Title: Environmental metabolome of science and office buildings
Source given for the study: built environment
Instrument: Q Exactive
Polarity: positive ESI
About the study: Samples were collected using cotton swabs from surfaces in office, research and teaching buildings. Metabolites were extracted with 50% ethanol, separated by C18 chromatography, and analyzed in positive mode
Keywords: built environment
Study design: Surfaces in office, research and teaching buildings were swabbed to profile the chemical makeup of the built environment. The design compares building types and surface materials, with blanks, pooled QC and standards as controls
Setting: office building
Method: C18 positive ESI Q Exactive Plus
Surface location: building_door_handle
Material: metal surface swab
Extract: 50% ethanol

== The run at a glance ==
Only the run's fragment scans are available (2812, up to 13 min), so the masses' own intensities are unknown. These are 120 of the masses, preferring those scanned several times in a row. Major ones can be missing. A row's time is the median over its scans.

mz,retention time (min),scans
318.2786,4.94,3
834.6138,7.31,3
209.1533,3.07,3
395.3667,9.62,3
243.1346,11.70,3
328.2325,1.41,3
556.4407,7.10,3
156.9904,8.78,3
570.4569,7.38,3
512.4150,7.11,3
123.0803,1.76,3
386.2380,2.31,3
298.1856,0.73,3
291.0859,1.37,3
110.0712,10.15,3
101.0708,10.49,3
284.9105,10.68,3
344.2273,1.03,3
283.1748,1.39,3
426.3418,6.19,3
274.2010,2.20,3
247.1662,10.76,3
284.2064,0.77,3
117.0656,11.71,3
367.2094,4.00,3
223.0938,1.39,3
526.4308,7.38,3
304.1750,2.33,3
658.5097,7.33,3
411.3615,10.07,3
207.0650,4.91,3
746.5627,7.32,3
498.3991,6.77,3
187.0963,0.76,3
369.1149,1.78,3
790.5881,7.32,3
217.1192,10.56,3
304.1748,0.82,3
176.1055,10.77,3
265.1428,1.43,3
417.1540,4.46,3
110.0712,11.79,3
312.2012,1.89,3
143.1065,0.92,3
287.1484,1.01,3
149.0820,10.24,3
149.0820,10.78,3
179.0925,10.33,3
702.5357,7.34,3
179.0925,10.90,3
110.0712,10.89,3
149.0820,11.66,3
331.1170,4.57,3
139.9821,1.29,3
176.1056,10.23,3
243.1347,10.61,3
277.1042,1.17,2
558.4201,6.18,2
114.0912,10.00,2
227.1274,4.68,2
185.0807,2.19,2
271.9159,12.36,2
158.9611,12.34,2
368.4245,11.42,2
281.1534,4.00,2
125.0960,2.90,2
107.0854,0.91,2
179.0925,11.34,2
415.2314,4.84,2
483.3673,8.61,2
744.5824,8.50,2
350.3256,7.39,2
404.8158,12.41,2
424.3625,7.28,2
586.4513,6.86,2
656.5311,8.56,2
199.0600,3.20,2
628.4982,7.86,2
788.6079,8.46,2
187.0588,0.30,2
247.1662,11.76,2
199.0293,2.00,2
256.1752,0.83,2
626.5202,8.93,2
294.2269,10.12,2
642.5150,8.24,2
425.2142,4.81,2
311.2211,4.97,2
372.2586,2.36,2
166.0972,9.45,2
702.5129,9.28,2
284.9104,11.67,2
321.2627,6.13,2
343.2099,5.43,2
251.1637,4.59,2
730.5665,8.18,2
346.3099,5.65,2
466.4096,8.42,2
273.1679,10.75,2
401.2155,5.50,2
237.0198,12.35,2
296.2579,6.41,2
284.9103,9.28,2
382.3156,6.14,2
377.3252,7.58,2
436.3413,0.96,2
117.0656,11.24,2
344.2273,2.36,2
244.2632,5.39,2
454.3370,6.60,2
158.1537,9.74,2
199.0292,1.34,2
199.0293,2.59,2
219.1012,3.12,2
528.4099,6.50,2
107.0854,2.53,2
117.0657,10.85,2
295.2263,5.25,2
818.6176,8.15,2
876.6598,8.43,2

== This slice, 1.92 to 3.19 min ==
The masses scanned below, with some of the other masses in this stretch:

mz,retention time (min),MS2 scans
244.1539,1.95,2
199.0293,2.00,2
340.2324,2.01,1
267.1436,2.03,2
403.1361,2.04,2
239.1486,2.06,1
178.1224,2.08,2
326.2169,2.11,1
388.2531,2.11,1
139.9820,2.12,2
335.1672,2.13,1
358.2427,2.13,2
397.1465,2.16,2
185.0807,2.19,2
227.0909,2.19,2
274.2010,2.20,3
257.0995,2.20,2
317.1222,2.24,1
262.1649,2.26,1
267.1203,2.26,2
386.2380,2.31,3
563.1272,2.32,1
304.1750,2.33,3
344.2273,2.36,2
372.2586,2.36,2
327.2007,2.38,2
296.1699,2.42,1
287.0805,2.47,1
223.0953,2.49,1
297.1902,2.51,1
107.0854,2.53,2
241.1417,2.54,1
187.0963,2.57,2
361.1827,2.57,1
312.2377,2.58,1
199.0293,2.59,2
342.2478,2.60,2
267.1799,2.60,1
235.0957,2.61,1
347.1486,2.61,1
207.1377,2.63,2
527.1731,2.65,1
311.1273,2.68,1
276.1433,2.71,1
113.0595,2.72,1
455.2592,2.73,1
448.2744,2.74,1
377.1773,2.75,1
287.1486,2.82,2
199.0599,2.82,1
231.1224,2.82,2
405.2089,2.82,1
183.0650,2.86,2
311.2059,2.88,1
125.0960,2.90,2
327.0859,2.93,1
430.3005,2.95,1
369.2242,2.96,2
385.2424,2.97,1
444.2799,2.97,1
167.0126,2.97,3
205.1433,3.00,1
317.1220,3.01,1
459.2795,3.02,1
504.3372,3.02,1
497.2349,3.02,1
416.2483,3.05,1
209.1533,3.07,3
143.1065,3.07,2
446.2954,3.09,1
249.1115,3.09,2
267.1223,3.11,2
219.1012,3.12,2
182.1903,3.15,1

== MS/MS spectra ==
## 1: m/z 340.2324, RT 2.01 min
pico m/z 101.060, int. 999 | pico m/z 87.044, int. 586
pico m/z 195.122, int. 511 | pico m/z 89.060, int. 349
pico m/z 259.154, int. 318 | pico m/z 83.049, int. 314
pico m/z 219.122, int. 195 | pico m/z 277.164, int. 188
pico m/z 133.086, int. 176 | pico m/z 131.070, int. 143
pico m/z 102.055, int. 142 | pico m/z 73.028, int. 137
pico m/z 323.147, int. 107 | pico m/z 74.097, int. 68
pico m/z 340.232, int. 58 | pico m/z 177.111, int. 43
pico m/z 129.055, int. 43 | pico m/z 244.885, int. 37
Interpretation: Best ion formula, uncertain: C15H34NO7+. Estimated probability 0.68.
Peak formulas, by exact mass: 73.028 C3H5O2+ | 83.049 C5H7O+ | 87.044 C4H7O2+ | 89.060 C4H9O2+ | 101.060 C5H9O2+ | 129.055 C6H9O3+ | 131.070 C6H11O3+ | 133.086 C6H13O3+ | 177.111 C8H17O4+ (loss of C7H17NO3) | 195.122 C8H19O5+ (loss of C7H15NO2) | 259.154 C13H23O5+ | 277.164 C13H25O6+ | 340.232 C15H34NO7+ (precursor)

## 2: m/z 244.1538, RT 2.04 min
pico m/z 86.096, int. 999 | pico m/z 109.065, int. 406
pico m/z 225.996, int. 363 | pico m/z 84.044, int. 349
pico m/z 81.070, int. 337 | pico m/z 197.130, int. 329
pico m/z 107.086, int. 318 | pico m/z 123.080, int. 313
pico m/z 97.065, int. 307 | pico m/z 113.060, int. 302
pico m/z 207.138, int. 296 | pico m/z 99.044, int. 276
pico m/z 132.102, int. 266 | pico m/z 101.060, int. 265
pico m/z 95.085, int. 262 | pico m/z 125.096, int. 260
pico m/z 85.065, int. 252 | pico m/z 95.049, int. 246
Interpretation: Best ion formula, uncertain: C12H22NO4+. Estimated probability 0.63.
Peak formulas, by exact mass: 81.070 C6H9+ (loss of C6H13NO4) | 85.065 C5H9O+ (loss of C7H13NO3) | 95.049 C6H7O+ (loss of C6H15NO3) | 95.085 C7H11+ (loss of C5H11NO4) | 97.065 C6H9O+ (loss of C6H13NO3) | 99.044 C5H7O2+ (loss of C7H15NO2) | 101.060 C5H9O2+ (loss of C7H13NO2) | 107.086 C8H11+ (loss of C4H11NO4) | 109.065 C7H9O+ (loss of C5H13NO3) | 113.060 C6H9O2+ (loss of C6H13NO2) | 123.080 C8H11O+ (loss of C4H11NO3) | 125.096 C8H13O+ (loss of C4H9NO3)

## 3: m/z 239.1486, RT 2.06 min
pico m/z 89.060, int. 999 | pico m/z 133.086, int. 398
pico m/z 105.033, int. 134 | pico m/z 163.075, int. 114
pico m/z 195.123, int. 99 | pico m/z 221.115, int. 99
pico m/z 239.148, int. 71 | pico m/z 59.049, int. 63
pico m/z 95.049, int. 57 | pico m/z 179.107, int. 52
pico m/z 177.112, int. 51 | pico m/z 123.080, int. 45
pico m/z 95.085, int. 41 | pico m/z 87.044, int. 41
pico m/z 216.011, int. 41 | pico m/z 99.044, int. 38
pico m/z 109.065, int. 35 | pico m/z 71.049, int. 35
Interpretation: Likely pentaethylene glycol, OCCOCCOCCOCCOCCO or a close isomer (C10H22O6, [M+H]+). Estimated probability 0.71. Likely class: Organooxygen compounds.
Ranked candidates for C10H22O6 [M+H]+: pentaethylene glycol, OCCOCCOCCOCCOCCO (0.39) | other (0.61)
Peak formulas, by exact mass: 59.049 C3H7O+ (loss of C7H16O5) | 87.044 C4H7O2+ | 89.060 C4H9O2+ (loss of C6H14O4) | 95.049 C6H7O+ | 95.085 C7H11+ | 105.033 C7H5O+ | 123.080 C8H11O+ | 133.086 C6H13O3+ (loss of C4H10O3) | 177.112 C8H17O4+ (loss of C2H6O2) | 195.123 C8H19O5+ (loss of C2H4O) | 239.148 C10H23O6+ (precursor)

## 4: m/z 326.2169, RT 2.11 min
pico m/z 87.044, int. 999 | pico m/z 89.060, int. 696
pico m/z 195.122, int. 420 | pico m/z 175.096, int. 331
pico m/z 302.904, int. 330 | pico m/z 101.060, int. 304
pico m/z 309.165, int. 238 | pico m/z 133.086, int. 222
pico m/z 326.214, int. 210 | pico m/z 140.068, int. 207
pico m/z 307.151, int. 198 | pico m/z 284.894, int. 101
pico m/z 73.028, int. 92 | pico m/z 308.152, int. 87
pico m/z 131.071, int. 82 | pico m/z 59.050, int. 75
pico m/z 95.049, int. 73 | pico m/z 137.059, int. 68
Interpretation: Ion C14H32NO7+, likely [M+NH4]+ of C14H28O7; structure open. Estimated probability 0.76.
Peak formulas, by exact mass: 59.050 C3H7O+ | 73.028 C3H5O2+ | 87.044 C4H7O2+ | 89.060 C4H9O2+ | 95.049 C6H7O+ | 101.060 C5H9O2+ | 131.071 C6H11O3+ | 133.086 C6H13O3+ (loss of C8H19NO4) | 137.059 C8H9O2+ | 175.096 C8H15O4+ | 195.122 C8H19O5+ (loss of C6H13NO2) | 326.214 C14H32NO7+ (precursor)

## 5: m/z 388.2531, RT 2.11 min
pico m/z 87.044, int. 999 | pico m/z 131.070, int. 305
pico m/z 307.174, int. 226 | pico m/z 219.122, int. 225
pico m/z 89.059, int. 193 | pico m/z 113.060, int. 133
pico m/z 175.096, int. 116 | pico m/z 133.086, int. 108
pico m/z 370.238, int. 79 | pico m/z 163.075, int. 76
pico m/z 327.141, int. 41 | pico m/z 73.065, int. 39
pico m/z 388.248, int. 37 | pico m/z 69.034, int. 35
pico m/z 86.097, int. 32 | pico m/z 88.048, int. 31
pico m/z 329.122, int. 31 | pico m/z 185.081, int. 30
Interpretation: Tentatively Octaethylene glycol, OCCOCCOCCOCCOCCOCCOCCOCCO (C16H34O9, [M+NH4]+). Estimated probability 0.64. Likely class: Organooxygen compounds.
Ranked candidates for C16H34O9 [M+NH4]+: Octaethylene glycol, OCCOCCOCCOCCOCCOCCOCCOCCO (0.64) | other (0.36)
Peak formulas, by exact mass: 87.044 C4H7O2+ | 89.059 C4H9O2+ | 113.060 C6H9O2+ | 131.070 C6H11O3+ | 133.086 C6H13O3+ | 163.075 C10H11O2+ | 175.096 C8H15O4+ | 307.174 C14H27O7+

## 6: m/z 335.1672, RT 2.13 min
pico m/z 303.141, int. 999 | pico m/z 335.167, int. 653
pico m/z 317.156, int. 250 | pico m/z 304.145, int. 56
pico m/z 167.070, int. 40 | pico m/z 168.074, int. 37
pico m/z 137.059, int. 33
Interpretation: Best ion formula, uncertain: C13H28NaO8+. This ion alone may not settle the call. Estimated probability 0.85.
Peak formulas, by exact mass: 167.070 C9H11O3+ | 303.141 C12H24NaO7+ (loss of CH4O) | 317.156 C13H26NaO7+ (loss of H2O) | 335.167 C13H28NaO8+ (precursor)

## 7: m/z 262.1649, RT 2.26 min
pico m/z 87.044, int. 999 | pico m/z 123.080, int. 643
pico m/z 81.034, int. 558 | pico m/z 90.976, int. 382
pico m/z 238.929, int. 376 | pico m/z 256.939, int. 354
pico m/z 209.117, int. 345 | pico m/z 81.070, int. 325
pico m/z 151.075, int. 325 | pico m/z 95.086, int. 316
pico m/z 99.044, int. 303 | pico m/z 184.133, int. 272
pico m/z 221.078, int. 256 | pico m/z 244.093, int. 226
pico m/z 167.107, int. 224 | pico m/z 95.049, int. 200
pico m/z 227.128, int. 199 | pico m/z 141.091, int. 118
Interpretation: Best ion formula, uncertain: C12H24NO5+. Estimated probability 0.81.
Peak formulas, by exact mass: 81.034 C5H5O+ | 81.070 C6H9+ (loss of C6H15NO5) | 87.044 C4H7O2+ (loss of C8H17NO3) | 95.049 C6H7O+ | 95.086 C7H11+ (loss of C5H13NO5) | 99.044 C5H7O2+ (loss of C7H17NO3) | 123.080 C8H11O+ | 141.091 C8H13O2+ (loss of C4H11NO3) | 151.075 C9H11O2+ | 167.107 C10H15O2+ | 184.133 C10H18NO2+ (loss of C2H6O3) | 209.117 C12H17O3+ (loss of 2 H2O + NH3) | 227.128 C12H19O4+ (loss of H2O + NH3)

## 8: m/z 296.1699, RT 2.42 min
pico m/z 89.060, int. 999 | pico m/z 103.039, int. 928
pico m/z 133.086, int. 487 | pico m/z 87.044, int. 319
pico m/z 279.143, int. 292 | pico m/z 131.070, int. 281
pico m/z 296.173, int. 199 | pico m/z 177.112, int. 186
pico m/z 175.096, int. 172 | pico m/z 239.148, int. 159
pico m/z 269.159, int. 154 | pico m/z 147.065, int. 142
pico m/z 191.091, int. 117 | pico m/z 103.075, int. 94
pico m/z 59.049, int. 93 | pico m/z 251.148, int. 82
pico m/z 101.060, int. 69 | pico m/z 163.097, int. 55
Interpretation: Tentatively 1,4,7,10,13,16-hexaoxacyclooctadecan-2-one, O=C1COCCOCCOCCOCCOCCO1 (C12H22O7, [M+NH4]+). Estimated probability 0.64.
Ranked candidates for C12H22O7 [M+NH4]+: 1,4,7,10,13,16-hexaoxacyclooctadecan-2-one, O=C1COCCOCCOCCOCCOCCO1 (0.64) | other (0.36)
Peak formulas, by exact mass: 59.049 C3H7O+ | 87.044 C4H7O2+ | 89.060 C4H9O2+ | 101.060 C5H9O2+ (loss of C7H17NO5) | 103.039 C4H7O3+ (loss of C8H19NO4) | 103.075 C5H11O2+ (loss of C7H15NO5) | 131.070 C6H11O3+ (loss of C6H15NO4) | 133.086 C6H13O3+ (loss of C6H13NO4) | 147.065 C6H11O4+ (loss of C6H15NO3) | 163.097 C7H15O4+ (loss of C5H11NO3) | 175.096 C8H15O4+ (loss of C4H11NO3) | 177.112 C8H17O4+ (loss of C4H9NO3) | 191.091 C8H15O5+ (loss of C4H11NO2) | 239.148 C10H23O6+ (loss of C2H3NO) | 251.148 C11H23O6+ (loss of CH3NO) | 269.159 C11H25O7+ (loss of HCN) | 279.143 C12H23O7+ (loss of NH3) | 296.173 C12H26NO7+ (precursor)

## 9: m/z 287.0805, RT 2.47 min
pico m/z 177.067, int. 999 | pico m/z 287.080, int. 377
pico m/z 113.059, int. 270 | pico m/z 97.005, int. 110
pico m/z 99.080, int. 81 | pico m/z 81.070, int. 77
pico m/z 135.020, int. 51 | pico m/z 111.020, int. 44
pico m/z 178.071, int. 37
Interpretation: Best ion formula, uncertain: C9H21O6P2+. Estimated probability 0.59.
Ranked candidates for C9H20O6P2 [M+H]+: CCC1(COP(C)(=O)OC)COP(C)(=O)OC1 (0.24) | COP1(=O)OC(C)(P(=O)(OC)OC)CC1(C)C (0.03) | other (0.73)
Peak formulas, by exact mass: 81.070 C6H9+ | 97.005 CH6O3P+ (loss of C8H15O3P) | 99.080 C6H11O+ (loss of C3H10O5P2) | 111.020 C2H8O3P+ (loss of C7H13O3P) | 113.059 C6H9O2+ | 135.020 C4H8O3P+ (loss of C5H13O3P) | 177.067 C7H14O3P+ (loss of C2H7O3P) | 287.080 C9H21O6P2+ (precursor)

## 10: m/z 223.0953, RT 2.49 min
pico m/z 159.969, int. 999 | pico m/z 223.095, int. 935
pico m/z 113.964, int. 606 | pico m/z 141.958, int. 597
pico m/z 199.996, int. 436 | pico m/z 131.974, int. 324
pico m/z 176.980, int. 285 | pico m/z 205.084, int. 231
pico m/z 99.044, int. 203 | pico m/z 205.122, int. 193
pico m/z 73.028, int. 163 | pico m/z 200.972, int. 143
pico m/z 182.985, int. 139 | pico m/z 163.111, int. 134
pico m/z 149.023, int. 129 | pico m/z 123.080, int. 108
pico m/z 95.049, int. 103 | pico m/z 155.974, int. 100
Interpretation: Best ion formula, uncertain: C12H15O4+. This spectrum alone may not be enough to confirm it. Much of the strong signal is not assigned to this ion.

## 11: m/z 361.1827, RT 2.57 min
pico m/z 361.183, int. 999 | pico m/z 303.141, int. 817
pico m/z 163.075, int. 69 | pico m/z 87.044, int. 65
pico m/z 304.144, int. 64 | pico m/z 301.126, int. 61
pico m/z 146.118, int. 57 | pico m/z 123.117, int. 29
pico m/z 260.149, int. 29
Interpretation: Best ion formula, uncertain: C15H30NaO8+. Estimated probability 0.53.
Peak formulas, by exact mass: 87.044 C4H7O2+ | 163.075 C10H11O2+ | 301.126 C12H22NaO7+ (loss of C3H8O) | 303.141 C12H24NaO7+ (loss of C3H6O) | 361.183 C15H30NaO8+ (precursor)

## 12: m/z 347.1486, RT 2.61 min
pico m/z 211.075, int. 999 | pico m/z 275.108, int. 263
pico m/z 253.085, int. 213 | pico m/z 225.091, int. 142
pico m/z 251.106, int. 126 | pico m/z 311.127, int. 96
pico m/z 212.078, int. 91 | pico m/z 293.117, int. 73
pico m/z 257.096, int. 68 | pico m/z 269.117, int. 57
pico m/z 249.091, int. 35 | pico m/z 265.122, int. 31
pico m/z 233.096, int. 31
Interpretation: Tentatively Oc1ccc2cc1-c1cc(ccc1O)CC(O)C(O)CC(O)C(O)C2 or a related isomer (C19H22O6, [M+H]+). Estimated probability 0.51.
Ranked candidates for C19H22O6 [M+H]+: Oc1ccc2cc1-c1cc(ccc1O)CC(O)C(O)CC(O)C(O)C2 (0.35) | Oc1ccc2cc1-c1cc(ccc1O)CC(O)C(O)C(O)CC(O)C2 (0.11) | other (0.54)
Peak formulas, by exact mass: 211.075 C14H11O2+ (loss of C5H12O4) | 225.091 C15H13O2+ (loss of C4H10O4) | 251.106 C17H15O2+ | 253.085 C16H13O3+ | 257.096 C19H13O+ | 269.117 C17H17O3+ (loss of C2H6O3) | 293.117 C19H17O3+ (loss of 3 H2O) | 311.127 C19H19O4+ (loss of 2 H2O)

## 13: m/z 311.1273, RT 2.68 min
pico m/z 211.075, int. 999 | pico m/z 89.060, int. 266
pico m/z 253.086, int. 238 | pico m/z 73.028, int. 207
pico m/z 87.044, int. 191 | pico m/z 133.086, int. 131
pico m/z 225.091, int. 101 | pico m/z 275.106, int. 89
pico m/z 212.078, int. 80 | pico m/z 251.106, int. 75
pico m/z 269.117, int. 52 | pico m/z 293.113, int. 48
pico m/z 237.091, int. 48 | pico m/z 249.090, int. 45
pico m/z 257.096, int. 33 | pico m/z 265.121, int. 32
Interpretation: Elutes with scan 12, and the two masses fit one molecule, C19H22O6, as [M+H]+ there and [M+H-2H2O]+ here. So this ion is probably C19H19O4+.
Peak formulas, by exact mass: 73.028 C3H5O2+ | 87.044 C4H7O2+ | 211.075 C14H11O2+ (loss of C5H8O2) | 225.091 C15H13O2+ (loss of C4H6O2) | 237.091 C16H13O2+ (loss of C3H6O2) | 249.090 C17H13O2+ (loss of C2H6O2) | 251.106 C17H15O2+ (loss of C2H4O2) | 253.086 C16H13O3+ (loss of C3H6O) | 269.117 C17H17O3+ (loss of C2H2O) | 275.106 C19H15O2+ (loss of 2 H2O)

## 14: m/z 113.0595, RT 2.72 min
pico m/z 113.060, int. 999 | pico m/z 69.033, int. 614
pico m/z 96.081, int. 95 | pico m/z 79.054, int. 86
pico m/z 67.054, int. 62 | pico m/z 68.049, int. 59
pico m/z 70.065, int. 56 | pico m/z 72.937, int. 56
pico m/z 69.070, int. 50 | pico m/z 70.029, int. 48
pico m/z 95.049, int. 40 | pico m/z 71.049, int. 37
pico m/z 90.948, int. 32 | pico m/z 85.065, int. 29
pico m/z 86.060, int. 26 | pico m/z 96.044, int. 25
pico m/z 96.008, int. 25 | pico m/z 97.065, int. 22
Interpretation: Tentatively (Hydroxyethyl)methacrylate, C=C(C)C(=O)OCCO (C6H10O3, [M+H-H2O]+). Estimated probability 0.65.
Ranked candidates for C6H10O3 [M+H-H2O]+: (Hydroxyethyl)methacrylate, C=C(C)C(=O)OCCO (0.65) | other (0.35)
Peak formulas, by exact mass: 67.054 C5H7+ (loss of CH2O2) | 69.033 C4H5O+ (loss of C2H4O) | 69.070 C5H9+ (loss of CO2) | 71.049 C4H7O+ (loss of C2H2O) | 85.065 C5H9O+ (loss of CO) | 95.049 C6H7O+ (loss of H2O) | 113.060 C6H9O2+ (precursor)

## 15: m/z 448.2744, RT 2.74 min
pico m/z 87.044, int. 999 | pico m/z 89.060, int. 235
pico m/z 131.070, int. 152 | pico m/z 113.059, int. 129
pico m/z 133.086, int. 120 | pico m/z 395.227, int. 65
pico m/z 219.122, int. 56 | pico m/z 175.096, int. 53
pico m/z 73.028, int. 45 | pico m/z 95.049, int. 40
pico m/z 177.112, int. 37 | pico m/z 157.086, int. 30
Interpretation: Best ion formula, uncertain: C18H42NO11+. Estimated probability 0.66.
Peak formulas, by exact mass: 73.028 C3H5O2+ | 87.044 C4H7O2+ | 89.060 C4H9O2+ | 95.049 C6H7O+ | 113.059 C6H9O2+ | 131.070 C6H11O3+ | 133.086 C6H13O3+ | 175.096 C8H15O4+ | 219.122 C10H19O5+ | 395.227 C18H35O9+ (loss of 2 H2O + NH3)

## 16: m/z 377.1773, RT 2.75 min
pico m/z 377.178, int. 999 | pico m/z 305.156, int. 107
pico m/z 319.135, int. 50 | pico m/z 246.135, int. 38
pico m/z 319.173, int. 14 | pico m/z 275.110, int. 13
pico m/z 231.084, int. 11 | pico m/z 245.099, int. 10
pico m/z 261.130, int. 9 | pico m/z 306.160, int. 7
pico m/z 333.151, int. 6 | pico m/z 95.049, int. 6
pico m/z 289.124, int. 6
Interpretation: Tentatively O=C(O)CCOCCOCCOCCOCCOCCOCCO (C15H30O9, [M+Na]+). Estimated probability 0.60. Likely class: Carboxylic acids and derivatives.
Ranked candidates for C15H30O9 [M+Na]+: O=C(O)CCOCCOCCOCCOCCOCCOCCO (0.60) | other (0.40)
Peak formulas, by exact mass: 95.049 C6H7O+ | 231.084 C8H16NaO6+ (loss of C7H14O3) | 245.099 C9H18NaO6+ (loss of C6H12O3) | 261.130 C10H22NaO6+ (loss of C5H8O3) | 275.110 C10H20NaO7+ (loss of C5H10O2) | 305.156 C12H26NaO7+ (loss of C3H4O2) | 319.135 C12H24NaO8+ (loss of C3H6O) | 319.173 C13H28NaO7+ (loss of C2H2O2) | 333.151 C13H26NaO8+ (loss of C2H4O) | 377.178 C15H30NaO9+ (precursor)

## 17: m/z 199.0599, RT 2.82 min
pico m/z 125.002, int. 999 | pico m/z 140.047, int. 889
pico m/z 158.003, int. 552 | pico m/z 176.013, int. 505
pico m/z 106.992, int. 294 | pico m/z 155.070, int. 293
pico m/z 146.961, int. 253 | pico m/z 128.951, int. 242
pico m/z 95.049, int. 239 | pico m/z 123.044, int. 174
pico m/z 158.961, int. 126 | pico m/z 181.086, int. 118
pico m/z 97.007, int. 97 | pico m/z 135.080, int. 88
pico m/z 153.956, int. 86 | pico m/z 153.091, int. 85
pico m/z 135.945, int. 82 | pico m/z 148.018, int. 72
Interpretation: Ion C9H11O5+, likely [M+H]+ of C9H10O5; structure open.

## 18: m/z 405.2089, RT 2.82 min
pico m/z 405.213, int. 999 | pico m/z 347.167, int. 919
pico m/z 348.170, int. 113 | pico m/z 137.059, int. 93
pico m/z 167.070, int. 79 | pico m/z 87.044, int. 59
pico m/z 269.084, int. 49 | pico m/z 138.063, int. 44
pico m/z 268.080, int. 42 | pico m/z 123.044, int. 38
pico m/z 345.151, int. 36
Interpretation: Fragments with one fitting formula: 87.044 C4H7O2+. Ranked ion formulas (unconfirmed): C23H33O4S+, score 0.24. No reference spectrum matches.

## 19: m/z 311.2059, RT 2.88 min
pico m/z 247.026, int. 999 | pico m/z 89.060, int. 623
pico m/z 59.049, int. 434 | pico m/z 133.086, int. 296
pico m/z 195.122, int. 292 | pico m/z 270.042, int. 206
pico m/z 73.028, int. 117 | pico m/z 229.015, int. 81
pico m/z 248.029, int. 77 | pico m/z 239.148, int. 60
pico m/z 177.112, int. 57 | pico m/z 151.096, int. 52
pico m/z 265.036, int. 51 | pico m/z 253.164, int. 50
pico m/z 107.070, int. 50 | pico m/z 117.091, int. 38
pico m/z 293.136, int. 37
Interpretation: Best ion formula, uncertain: C14H31O7+. Estimated probability 0.51.
Peak formulas, by exact mass: 59.049 C3H7O+ | 73.028 C3H5O2+ | 89.060 C4H9O2+ | 107.070 C4H11O3+ | 133.086 C6H13O3+ (loss of C8H18O4) | 151.096 C6H15O4+ (loss of C8H16O3) | 177.112 C8H17O4+ (loss of C6H14O3) | 195.122 C8H19O5+ (loss of C6H12O2) | 239.148 C10H23O6+ (loss of C4H8O) | 253.164 C11H25O6+ (loss of C3H6O)

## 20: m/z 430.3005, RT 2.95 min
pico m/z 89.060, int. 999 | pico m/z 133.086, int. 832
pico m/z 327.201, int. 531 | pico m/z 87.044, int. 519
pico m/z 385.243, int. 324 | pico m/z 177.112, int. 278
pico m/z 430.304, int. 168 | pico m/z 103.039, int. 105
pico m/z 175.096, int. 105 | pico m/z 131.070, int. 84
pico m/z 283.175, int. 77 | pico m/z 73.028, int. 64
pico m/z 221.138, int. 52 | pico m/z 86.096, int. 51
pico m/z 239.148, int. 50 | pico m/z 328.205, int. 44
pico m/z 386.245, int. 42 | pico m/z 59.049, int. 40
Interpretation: Best ion formula, uncertain: C19H44NO9+. Estimated probability 0.68.
Ranked candidates for C19H40O9 [M+NH4]+: CC(C)OCCOCCOCCOCCOCCOCCOCCOCCO (0.12) | CCCOCCOCCOCCOCCOCCOCCOCCOCCO (0.04) | other (0.84)
Peak formulas, by exact mass: 73.028 C3H5O2+ | 87.044 C4H7O2+ | 89.060 C4H9O2+ | 103.039 C4H7O3+ | 131.070 C6H11O3+ | 133.086 C6H13O3+ | 175.096 C8H15O4+ | 177.112 C8H17O4+ | 221.138 C10H21O5+ | 239.148 C10H23O6+ (loss of C9H21NO3) | 283.175 C12H27O7+ (loss of C7H17NO2) | 327.201 C14H31O8+ (loss of C5H13NO) | 385.243 C17H37O9+ (loss of C2H7N) | 430.304 C19H44NO9+ (precursor)

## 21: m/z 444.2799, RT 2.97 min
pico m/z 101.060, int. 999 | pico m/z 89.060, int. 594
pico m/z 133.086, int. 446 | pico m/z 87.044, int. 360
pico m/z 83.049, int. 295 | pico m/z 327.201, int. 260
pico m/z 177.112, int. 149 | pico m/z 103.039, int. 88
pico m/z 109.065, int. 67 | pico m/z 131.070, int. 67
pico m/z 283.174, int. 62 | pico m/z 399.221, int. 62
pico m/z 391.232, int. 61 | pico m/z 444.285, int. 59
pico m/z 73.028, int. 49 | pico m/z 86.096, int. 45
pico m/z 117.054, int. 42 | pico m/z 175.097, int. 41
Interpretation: Ion C19H42NO10+, likely [M+NH4]+ of C19H38O10; structure open. Estimated probability 0.80.
Peak formulas, by exact mass: 73.028 C3H5O2+ | 83.049 C5H7O+ | 87.044 C4H7O2+ | 89.060 C4H9O2+ | 101.060 C5H9O2+ | 103.039 C4H7O3+ | 109.065 C7H9O+ | 117.054 C5H9O3+ | 131.070 C6H11O3+ | 133.086 C6H13O3+ | 175.097 C8H15O4+ | 177.112 C8H17O4+ | 283.174 C12H27O7+ (loss of C7H15NO3) | 327.201 C14H31O8+ (loss of C5H11NO2) | 391.232 C19H35O8+ (loss of 2 H2O + NH3) | 399.221 C17H35O10+ (loss of C2H7N)

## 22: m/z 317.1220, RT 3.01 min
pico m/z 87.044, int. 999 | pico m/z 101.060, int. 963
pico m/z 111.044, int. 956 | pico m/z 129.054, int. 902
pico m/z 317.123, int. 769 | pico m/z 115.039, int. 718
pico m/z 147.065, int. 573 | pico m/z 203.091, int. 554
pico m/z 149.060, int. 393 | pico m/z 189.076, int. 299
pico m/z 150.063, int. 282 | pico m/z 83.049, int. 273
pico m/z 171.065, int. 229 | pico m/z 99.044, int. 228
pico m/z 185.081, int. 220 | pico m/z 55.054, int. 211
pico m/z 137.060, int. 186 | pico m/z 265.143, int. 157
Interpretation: Neutral losses: C5H8O4 to 185.081, C6H10O4 to 171.065, C6H12O6 to 137.060. Fragments with one fitting formula: 171.065 C8H11O4+, 147.065 C6H11O4+, 137.060 C8H9O2+, 129.054 C6H9O3+, 115.039 C5H7O3+, 111.044 C6H7O2+, 101.060 C5H9O2+, 99.044 C5H7O2+, 87.044 C4H7O2+, 83.049 C5H7O+, 55.054 C4H7+. No formula scored well. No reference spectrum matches.

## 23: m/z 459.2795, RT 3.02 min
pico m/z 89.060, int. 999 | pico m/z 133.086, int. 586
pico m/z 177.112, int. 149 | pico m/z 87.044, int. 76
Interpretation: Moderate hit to decaethylene glycol, OCCOCCOCCOCCOCCOCCOCCOCCOCCOCCO; C20H42O11 as [M+H]+. The formula is firmer than the structure. Compound class: Organic oxygen compounds > Organooxygen compounds.
Peak formulas, by exact mass: 87.044 C4H7O2+ | 89.060 C4H9O2+ | 133.086 C6H13O3+ | 177.112 C8H17O4+

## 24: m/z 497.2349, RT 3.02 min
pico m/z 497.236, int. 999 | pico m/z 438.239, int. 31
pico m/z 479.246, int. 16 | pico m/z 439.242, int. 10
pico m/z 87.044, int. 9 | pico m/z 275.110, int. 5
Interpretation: Elutes with scan 23, and together they fit one molecule, C20H42O11, as [M+H]+ there and [M+K]+ here. That would make the ion C20H42KO11+.

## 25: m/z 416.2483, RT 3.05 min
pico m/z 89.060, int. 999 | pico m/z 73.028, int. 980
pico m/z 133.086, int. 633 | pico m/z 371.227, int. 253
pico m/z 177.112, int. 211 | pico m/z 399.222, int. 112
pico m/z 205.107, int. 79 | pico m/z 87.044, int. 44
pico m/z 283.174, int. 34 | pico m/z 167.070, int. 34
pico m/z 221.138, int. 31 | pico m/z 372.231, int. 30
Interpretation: Ion C17H38NO10+, likely [M+NH4]+ of C17H34O10; structure open. Estimated probability 0.89. Likely class: Carboxylic acids and derivatives.
Ranked candidates for C17H34O10 [M+NH4]+: O=COCCOCCOCCOCCOCCOCCOCCOCCO (in silico) (0.21) | other (0.79)
Peak formulas, by exact mass: 73.028 C3H5O2+ | 87.044 C4H7O2+ | 89.060 C4H9O2+ | 133.086 C6H13O3+ | 177.112 C8H17O4+ | 205.107 C9H17O5+ | 371.227 C16H35O9+ (loss of CH3NO) | 399.222 C17H35O10+ (loss of NH3)

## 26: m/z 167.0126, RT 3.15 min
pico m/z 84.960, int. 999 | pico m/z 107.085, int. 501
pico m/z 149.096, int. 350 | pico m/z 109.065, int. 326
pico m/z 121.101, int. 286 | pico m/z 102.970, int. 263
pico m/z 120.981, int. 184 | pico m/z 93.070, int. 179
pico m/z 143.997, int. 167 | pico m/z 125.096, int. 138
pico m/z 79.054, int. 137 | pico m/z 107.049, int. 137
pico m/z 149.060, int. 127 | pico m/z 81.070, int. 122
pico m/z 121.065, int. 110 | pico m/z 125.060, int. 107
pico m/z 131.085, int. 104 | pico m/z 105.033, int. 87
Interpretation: Likely calcium adduct ion: CaC5H7N2O2+. Estimated probability 0.54.

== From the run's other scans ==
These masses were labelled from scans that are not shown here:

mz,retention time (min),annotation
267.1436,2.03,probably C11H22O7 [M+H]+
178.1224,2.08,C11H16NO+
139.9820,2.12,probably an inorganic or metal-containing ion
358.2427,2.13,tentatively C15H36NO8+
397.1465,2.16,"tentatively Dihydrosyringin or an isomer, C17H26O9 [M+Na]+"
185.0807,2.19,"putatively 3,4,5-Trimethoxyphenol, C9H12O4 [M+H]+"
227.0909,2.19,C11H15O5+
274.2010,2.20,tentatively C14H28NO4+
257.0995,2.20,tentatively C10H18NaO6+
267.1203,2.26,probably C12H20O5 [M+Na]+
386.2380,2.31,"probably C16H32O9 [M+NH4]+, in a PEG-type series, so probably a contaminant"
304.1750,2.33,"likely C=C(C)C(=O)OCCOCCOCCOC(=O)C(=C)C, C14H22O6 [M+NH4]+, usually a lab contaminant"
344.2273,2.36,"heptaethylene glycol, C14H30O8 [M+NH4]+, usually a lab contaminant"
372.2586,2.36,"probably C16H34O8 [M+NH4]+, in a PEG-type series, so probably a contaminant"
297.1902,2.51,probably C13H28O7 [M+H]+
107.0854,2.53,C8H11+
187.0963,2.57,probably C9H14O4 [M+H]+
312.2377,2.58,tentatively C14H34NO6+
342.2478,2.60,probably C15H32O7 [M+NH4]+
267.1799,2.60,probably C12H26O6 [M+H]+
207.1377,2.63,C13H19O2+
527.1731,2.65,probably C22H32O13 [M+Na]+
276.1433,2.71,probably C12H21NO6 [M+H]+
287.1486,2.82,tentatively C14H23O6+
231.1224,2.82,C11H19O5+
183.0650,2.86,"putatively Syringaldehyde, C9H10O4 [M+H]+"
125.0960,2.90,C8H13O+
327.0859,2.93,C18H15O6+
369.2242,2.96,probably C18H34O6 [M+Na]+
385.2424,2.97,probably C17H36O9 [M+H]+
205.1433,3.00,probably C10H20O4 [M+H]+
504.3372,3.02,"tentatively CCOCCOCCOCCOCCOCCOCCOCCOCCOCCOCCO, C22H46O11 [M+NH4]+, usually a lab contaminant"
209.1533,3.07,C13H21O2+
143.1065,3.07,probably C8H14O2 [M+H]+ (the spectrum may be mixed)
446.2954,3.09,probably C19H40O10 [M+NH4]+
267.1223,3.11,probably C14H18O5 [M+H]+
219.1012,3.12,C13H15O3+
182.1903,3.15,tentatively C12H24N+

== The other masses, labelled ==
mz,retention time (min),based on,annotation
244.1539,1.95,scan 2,tentatively C12H22NO4+
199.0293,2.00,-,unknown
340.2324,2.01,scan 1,tentatively C15H34NO7+
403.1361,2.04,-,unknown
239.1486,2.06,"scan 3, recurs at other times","likely pentaethylene glycol or an isomer, C10H22O6 [M+H]+, usually a lab contaminant (perhaps background, or a peak's tail)"
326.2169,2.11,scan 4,probably C14H28O7 [M+NH4]+
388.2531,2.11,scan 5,"tentatively Octaethylene glycol, C16H34O9 [M+NH4]+, usually a lab contaminant"
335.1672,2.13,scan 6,tentatively C13H28NaO8+
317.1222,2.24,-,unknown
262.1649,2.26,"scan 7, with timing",probably [M+NH4]+ of the molecule that gives 267.1203 (C12H20O5)
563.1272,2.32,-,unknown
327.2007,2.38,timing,"probably [M+H]+ of the molecule that gives 344.2273 (heptaethylene glycol), usually a lab contaminant"
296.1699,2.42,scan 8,"tentatively 1,4,7,10,13,16-hexaoxacyclooctadecan-2-one, C12H22O7 [M+NH4]+, usually a lab contaminant"
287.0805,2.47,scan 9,tentatively C9H21O6P2+
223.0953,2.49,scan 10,tentatively C12H15O4+ (the spectrum may be mixed)
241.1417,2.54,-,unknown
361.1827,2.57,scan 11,tentatively C15H30NaO8+
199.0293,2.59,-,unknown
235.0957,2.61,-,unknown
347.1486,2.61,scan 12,"tentatively Oc1ccc2cc1-c1cc(ccc1O)CC(O)C(O)CC(O)C(O)C2 or an isomer, C19H22O6 [M+H]+"
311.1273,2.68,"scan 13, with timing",probably [M+H-2H2O]+ of the molecule that gives 347.1486 (tentatively Oc1ccc2cc1-c1cc(ccc1O)CC(O)C(O)CC(O)C(O)C2 or an isomer)
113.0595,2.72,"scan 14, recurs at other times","tentatively (Hydroxyethyl)methacrylate, C6H10O3 [M+H-H2O]+, usually a lab contaminant (perhaps background, or a peak's tail)"
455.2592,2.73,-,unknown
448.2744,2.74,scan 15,tentatively C18H42NO11+
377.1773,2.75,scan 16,"tentatively O=C(O)CCOCCOCCOCCOCCOCCOCCO, C15H30O9 [M+Na]+, usually a lab contaminant"
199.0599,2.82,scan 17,probably C9H10O5 [M+H]+
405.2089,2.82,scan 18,unknown
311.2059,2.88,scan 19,tentatively C14H31O7+
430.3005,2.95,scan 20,tentatively C19H44NO9+
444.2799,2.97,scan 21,probably C19H38O10 [M+NH4]+
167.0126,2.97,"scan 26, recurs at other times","probably a calcium adduct ion (perhaps background, or a peak's tail)"
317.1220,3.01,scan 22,unknown
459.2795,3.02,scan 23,"tentatively decaethylene glycol or an isomer, C20H42O11 [M+H]+, usually a lab contaminant"
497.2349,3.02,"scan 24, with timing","probably [M+K]+ of the molecule that gives 459.2795 (tentatively decaethylene glycol or an isomer), usually a lab contaminant"
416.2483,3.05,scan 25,"probably C17H34O10 [M+NH4]+, in a PEG-type series, so probably a contaminant"
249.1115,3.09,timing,probably [M+H-H2O]+ of the molecule that gives 267.1223 (C14H18O5)

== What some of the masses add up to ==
- At 2.26 min, 2 masses probably come from one molecule, C12H20O5: 267.1203 [M+Na]+ and 262.1649 [M+NH4]+.
- At 2.36 min, 2 masses probably come from one molecule, heptaethylene glycol (C14H30O8), usually a lab contaminant: 344.2273 [M+NH4]+ and 327.2007 [M+H]+.
- At 2.61 min, 2 masses probably come from one molecule, tentatively Oc1ccc2cc1-c1cc(ccc1O)CC(O)C(O)CC(O)C(O)C2 or an isomer (C19H22O6): 347.1486 [M+H]+ and 311.1273 [M+H-2H2O]+.
- At 3.02 min, 2 masses probably come from one molecule, tentatively decaethylene glycol or an isomer (C20H42O11), usually a lab contaminant: 459.2795 [M+H]+ and 497.2349 [M+K]+.
- At 3.11 min, 2 masses probably come from one molecule, C14H18O5: 267.1223 [M+H]+ and 249.1115 [M+H-H2O]+.